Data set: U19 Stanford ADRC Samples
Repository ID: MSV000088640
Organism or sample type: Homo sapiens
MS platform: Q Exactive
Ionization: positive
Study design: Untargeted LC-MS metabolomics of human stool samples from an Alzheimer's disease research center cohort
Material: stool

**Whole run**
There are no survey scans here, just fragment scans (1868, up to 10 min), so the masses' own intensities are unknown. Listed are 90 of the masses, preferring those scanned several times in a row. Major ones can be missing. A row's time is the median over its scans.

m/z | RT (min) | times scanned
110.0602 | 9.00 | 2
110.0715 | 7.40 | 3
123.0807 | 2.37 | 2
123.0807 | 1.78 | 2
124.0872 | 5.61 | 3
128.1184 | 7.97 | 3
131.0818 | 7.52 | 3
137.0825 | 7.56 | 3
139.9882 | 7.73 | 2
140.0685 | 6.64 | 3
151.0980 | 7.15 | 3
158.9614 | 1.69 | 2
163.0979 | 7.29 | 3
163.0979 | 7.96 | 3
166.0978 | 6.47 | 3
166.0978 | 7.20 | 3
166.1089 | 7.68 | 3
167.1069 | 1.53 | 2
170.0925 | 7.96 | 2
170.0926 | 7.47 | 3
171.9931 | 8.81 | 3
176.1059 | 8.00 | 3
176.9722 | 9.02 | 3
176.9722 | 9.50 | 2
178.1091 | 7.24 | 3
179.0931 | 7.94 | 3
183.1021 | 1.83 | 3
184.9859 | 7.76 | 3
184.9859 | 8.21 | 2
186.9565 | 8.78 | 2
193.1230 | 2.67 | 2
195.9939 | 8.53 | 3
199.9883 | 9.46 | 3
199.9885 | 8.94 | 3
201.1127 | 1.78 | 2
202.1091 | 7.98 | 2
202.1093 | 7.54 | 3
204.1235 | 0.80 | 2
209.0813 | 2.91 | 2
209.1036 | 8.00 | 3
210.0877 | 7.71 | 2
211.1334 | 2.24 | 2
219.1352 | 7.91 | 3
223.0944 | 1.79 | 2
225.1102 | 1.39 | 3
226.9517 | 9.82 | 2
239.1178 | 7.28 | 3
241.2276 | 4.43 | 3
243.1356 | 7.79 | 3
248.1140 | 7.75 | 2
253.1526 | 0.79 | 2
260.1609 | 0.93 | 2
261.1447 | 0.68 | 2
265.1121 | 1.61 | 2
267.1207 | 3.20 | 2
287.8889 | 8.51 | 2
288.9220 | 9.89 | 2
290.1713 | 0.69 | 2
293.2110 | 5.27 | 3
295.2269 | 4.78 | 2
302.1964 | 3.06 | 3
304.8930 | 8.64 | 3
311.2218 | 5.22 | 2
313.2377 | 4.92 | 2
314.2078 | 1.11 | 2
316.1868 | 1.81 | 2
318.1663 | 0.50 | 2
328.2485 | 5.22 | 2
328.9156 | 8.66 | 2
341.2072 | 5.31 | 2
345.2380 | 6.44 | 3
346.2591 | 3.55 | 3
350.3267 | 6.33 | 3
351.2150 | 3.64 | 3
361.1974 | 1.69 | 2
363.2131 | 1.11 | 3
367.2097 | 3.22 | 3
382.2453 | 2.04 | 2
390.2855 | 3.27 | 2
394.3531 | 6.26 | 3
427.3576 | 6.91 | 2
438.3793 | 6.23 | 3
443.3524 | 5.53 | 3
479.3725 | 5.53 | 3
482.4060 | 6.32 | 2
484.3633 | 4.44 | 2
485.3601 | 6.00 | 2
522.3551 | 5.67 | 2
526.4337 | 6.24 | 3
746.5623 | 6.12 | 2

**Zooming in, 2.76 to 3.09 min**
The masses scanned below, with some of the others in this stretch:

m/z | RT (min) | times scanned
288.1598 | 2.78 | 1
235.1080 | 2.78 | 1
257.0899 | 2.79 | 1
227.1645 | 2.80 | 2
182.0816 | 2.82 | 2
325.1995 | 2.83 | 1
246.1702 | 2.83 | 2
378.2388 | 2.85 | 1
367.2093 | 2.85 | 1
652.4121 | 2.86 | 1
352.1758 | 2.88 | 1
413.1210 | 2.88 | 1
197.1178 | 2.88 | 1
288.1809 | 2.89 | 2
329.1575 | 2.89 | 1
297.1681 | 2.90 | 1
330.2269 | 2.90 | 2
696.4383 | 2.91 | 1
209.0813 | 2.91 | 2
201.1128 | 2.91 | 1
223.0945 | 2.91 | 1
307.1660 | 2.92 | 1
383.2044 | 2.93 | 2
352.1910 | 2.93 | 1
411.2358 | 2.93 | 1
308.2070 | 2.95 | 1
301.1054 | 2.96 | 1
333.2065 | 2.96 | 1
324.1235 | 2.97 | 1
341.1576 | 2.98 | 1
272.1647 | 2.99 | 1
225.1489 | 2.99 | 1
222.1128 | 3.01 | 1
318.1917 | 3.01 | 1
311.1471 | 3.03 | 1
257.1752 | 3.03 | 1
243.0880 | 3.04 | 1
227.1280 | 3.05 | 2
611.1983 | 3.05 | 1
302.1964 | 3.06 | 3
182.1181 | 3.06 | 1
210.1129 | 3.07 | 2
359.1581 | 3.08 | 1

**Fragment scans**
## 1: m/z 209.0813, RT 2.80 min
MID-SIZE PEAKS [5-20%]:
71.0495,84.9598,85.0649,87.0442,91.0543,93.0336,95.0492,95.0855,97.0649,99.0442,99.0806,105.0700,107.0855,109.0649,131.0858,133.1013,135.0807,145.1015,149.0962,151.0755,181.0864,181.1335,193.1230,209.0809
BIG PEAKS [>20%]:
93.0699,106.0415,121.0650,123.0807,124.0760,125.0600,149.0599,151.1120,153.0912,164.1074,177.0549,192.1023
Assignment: Composition C11H13O4+; not identified further.

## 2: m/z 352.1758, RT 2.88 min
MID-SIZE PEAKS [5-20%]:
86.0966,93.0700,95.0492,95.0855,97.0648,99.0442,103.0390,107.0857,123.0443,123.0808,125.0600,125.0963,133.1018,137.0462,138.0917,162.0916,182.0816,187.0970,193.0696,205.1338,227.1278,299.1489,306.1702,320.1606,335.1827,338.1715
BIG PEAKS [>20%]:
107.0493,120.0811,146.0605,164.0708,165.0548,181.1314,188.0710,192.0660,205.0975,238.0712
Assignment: C18H26NO6+; most likely C18H25NO6 as [M+H]+. No structure assigned.

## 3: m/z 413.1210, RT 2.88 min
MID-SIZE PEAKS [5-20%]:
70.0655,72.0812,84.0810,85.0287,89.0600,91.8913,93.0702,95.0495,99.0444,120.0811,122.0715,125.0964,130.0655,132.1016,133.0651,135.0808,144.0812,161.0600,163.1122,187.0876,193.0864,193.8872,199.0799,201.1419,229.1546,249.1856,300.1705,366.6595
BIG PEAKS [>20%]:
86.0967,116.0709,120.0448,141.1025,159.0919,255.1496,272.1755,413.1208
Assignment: By mass alone: 159.0919 C10H11N2+, 141.1025 C7H13N2O+, 116.0709 C5H10NO2+, 86.0967 C5H12N+, 70.0655 C4H8N+. Possible markers: 159.0919 (tryptophan immonium), 86.0967 (leucine or isoleucine immonium), 70.0655 (proline immonium). No formula scored well. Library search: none.

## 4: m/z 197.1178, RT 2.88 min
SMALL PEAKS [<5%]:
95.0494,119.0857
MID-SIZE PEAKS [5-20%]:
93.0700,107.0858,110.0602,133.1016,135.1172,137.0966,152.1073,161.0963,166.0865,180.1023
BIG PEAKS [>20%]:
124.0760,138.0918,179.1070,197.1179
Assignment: Precursor loses H2O to 179.1070, CH2O2 + H2O to 133.1016. Composition C11H17O3+; not identified further. Some main peaks are unassigned, so the spectrum may be mixed.

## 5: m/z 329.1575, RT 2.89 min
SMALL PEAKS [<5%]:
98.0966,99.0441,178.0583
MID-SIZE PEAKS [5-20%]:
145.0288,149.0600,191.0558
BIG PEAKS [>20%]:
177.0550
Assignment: Best ion formula, uncertain: C14H26NaO7+. This ion alone may not settle the call.

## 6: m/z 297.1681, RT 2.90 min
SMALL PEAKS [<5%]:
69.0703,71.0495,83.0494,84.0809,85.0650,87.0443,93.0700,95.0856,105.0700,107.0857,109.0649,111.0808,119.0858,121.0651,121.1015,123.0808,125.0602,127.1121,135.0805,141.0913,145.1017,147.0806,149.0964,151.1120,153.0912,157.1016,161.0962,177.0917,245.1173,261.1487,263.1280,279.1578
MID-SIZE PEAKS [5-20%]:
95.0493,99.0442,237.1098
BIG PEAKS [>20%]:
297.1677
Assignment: Precursor loses H2O to 279.1578. By mass alone: 119.0858 C9H11+, 111.0808 C7H11O+, 109.0649 C7H9O+, 99.0442 C5H7O2+, 95.0493 C6H7O+. No formula scored well. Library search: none.

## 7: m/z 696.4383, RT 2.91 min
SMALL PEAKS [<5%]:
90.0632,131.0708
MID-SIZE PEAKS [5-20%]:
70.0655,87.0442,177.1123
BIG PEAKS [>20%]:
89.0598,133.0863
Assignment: Likely HO-PEG15-OH, OCCOCCOCCOCCOCCOCCOCCOCCOCCOCCOCCOCCOCCOCCOCCO (C30H62O16, [M+NH4]+). Class: Organooxygen compounds.
Structure candidates for C30H62O16 [M+NH4]+, most likely first:
  HO-PEG15-OH, OCCOCCOCCOCCOCCOCCOCCOCCOCCOCCOCCOCCOCCOCCOCCO (0.87)
  not listed (0.13)

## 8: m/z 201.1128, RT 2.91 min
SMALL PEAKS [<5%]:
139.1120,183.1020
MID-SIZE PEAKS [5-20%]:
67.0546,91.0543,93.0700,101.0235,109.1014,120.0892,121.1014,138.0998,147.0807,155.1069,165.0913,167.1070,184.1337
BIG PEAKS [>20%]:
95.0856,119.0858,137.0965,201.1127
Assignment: Precursor loses 2 H2O to 165.0913, CH2O2 + H2O to 137.0965. C10H17O4+; most likely C10H16O4 as [M+H]+. No structure assigned.

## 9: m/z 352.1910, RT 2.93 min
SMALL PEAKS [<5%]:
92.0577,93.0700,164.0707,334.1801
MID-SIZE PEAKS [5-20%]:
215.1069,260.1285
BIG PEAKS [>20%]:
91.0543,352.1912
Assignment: Composition C22H26NO3+; not identified further. Class: Piperidines.

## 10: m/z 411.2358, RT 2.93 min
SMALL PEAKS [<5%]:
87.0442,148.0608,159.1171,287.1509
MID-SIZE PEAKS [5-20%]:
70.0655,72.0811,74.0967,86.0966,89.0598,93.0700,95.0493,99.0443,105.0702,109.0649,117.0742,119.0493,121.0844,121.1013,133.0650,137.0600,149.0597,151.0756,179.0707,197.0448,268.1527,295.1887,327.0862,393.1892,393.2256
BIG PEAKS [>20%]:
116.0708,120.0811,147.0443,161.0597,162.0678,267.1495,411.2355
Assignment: By mass alone: 120.0811 C8H10N+, 116.0708 C5H10NO2+, 105.0702 C8H9+, 89.0598 C4H9O2+, 70.0655 C4H8N+. Possible markers: 120.0811 (phenylalanine immonium), 70.0655 (proline immonium). No formula scored well. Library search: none.

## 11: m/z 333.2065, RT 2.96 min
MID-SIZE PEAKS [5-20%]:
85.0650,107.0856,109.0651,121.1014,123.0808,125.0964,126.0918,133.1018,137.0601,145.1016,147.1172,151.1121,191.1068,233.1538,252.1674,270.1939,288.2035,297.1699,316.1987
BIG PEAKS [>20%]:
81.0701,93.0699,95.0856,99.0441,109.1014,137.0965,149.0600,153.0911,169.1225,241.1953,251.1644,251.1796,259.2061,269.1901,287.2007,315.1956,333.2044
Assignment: Composition C20H29O4+; not identified further.

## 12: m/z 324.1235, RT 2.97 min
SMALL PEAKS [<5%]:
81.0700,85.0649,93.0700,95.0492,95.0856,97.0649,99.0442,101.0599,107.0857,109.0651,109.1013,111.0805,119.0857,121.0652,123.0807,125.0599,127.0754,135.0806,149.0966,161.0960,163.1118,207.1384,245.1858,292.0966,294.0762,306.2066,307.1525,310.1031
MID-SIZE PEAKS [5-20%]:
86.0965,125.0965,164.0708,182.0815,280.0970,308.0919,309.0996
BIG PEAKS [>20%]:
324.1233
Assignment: Precursor loses CH4O to 292.0966. Best ion formula, uncertain: C19H18NO4+.

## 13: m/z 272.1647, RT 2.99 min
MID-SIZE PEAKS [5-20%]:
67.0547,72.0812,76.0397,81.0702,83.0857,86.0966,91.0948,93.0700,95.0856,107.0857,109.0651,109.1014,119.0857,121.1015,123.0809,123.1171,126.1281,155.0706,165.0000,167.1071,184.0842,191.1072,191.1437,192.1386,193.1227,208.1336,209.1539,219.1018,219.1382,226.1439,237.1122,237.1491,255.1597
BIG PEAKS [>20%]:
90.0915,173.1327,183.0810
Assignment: C17H22NO2+; most likely C17H21NO2 as [M+H]+. No structure assigned.
Structure candidates for C17H21NO2 [M+H]+, most likely first:
  CN(C)CCOC(c1ccccc1)c1ccccc1O (in silico) (0.13)
  not listed (0.87)

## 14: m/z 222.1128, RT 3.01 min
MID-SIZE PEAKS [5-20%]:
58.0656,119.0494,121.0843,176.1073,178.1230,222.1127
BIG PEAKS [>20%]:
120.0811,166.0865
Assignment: [M+H]+ of C12H15NO3; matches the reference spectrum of CCC(=O)NC(Cc1ccccc1)C(=O)O.

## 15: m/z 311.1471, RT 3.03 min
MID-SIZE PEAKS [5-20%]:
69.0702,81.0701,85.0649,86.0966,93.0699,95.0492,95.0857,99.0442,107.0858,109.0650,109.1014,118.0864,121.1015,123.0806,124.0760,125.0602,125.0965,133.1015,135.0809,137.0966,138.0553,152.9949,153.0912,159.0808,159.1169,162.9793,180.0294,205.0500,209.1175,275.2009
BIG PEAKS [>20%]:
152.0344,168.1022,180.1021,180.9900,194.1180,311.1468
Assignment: By mass alone: 125.0965 C8H13O+, 125.0602 C7H9O2+, 107.0858 C8H11+, 93.0699 C7H9+, 86.0966 C5H12N+. Possible markers: 86.0966 (leucine or isoleucine immonium). No formula scored well. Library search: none.

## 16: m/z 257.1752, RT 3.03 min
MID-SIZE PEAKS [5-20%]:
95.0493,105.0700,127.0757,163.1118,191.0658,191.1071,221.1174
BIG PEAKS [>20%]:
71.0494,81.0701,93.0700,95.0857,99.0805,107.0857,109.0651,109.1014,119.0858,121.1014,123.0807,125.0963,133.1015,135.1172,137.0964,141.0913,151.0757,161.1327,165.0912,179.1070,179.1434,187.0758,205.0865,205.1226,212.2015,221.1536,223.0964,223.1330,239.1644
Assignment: Precursor loses H2O to 239.1644, 2 H2O to 221.1536. C14H25O4+; most likely C14H24O4 as [M+H]+. No structure assigned.

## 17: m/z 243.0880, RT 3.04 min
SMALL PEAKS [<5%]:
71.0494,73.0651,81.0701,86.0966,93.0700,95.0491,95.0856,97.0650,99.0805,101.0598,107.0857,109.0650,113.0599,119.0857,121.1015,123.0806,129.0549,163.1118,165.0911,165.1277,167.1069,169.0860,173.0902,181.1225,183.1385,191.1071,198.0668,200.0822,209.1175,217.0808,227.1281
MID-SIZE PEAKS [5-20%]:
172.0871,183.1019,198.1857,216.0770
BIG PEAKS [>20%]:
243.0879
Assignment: Precursor loses HCN to 216.0770, HNCO to 200.0822, CH3NO to 198.0668. [M+H]+ of C12H10N4O2; best candidate, uncertain: lumichrome, Cc1cc2nc3[nH]c(=O)[nH]c(=O)c3nc2cc1C.

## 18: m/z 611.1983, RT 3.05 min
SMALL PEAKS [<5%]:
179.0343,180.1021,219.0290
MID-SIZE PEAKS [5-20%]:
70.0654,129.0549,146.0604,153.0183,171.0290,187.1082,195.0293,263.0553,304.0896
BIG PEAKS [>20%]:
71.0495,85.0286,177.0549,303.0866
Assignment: [M+H]+ of C28H34O15: Neohesperidin, COc1ccc(C2CC(=O)c3c(O)cc(OC4OC(CO)C(O)C(O)C4OC4OC(C)C(O)C(O)C4O)cc3O2)cc1O, or an isomer much like it. Class: Flavonoids.

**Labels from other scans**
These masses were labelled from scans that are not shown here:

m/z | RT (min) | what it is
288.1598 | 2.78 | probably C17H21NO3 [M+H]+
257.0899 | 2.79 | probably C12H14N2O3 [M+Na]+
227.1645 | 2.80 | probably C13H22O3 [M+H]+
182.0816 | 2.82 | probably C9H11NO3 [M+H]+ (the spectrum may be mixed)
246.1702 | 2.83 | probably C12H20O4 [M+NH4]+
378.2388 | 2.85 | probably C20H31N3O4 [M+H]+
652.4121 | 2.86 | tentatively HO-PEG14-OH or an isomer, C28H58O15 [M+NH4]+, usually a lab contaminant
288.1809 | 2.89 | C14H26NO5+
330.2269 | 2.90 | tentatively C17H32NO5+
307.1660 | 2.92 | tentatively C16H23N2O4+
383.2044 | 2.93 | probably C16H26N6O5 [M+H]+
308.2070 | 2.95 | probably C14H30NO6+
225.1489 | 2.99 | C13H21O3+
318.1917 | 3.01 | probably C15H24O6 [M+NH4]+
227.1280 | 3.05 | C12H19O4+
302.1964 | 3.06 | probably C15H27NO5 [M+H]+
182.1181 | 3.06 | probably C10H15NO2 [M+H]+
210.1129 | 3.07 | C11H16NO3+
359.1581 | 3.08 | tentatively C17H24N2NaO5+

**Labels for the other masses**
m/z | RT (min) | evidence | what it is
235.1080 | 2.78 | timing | probably [M+H]+ of the molecule that gives 257.0899 (C12H14N2O3)
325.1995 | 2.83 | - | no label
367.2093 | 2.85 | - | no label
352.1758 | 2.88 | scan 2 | probably C18H25NO6 [M+H]+
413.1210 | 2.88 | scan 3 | no label
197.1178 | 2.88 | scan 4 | probably C11H17O3+ (the spectrum may be mixed)
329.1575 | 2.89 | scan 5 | tentatively C14H26NaO7+
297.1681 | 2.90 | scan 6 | no label
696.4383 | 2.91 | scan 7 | likely HO-PEG15-OH, C30H62O16 [M+NH4]+, usually a lab contaminant
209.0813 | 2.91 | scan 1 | C11H13O4+
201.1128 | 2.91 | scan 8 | probably C10H16O4 [M+H]+
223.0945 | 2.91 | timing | probably [M+Na]+ of the molecule that gives 201.1128 (C10H16O4)
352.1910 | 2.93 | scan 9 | C22H26NO3+
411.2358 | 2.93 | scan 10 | no label
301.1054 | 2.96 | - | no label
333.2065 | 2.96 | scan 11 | C20H29O4+
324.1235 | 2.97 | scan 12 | tentatively C19H18NO4+
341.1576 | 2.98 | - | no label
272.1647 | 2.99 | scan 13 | probably C17H21NO2 [M+H]+
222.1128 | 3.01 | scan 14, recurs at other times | putatively CCC(=O)NC(Cc1ccccc1)C(=O)O, C12H15NO3 [M+H]+ (perhaps background, or a peak's tail)
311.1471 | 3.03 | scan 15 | no label
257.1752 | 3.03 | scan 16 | probably C14H24O4 [M+H]+
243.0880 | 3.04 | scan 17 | tentatively lumichrome, C12H10N4O2 [M+H]+
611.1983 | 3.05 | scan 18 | Neohesperidin or an isomer, C28H34O15 [M+H]+

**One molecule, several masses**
- At 2.79 min, 2 masses probably come from one molecule, C12H14N2O3: 257.0899 [M+Na]+ and 235.1080 [M+H]+.
- At 2.91 min, 2 masses probably come from one molecule, C10H16O4: 201.1128 [M+H]+ and 223.0945 [M+Na]+.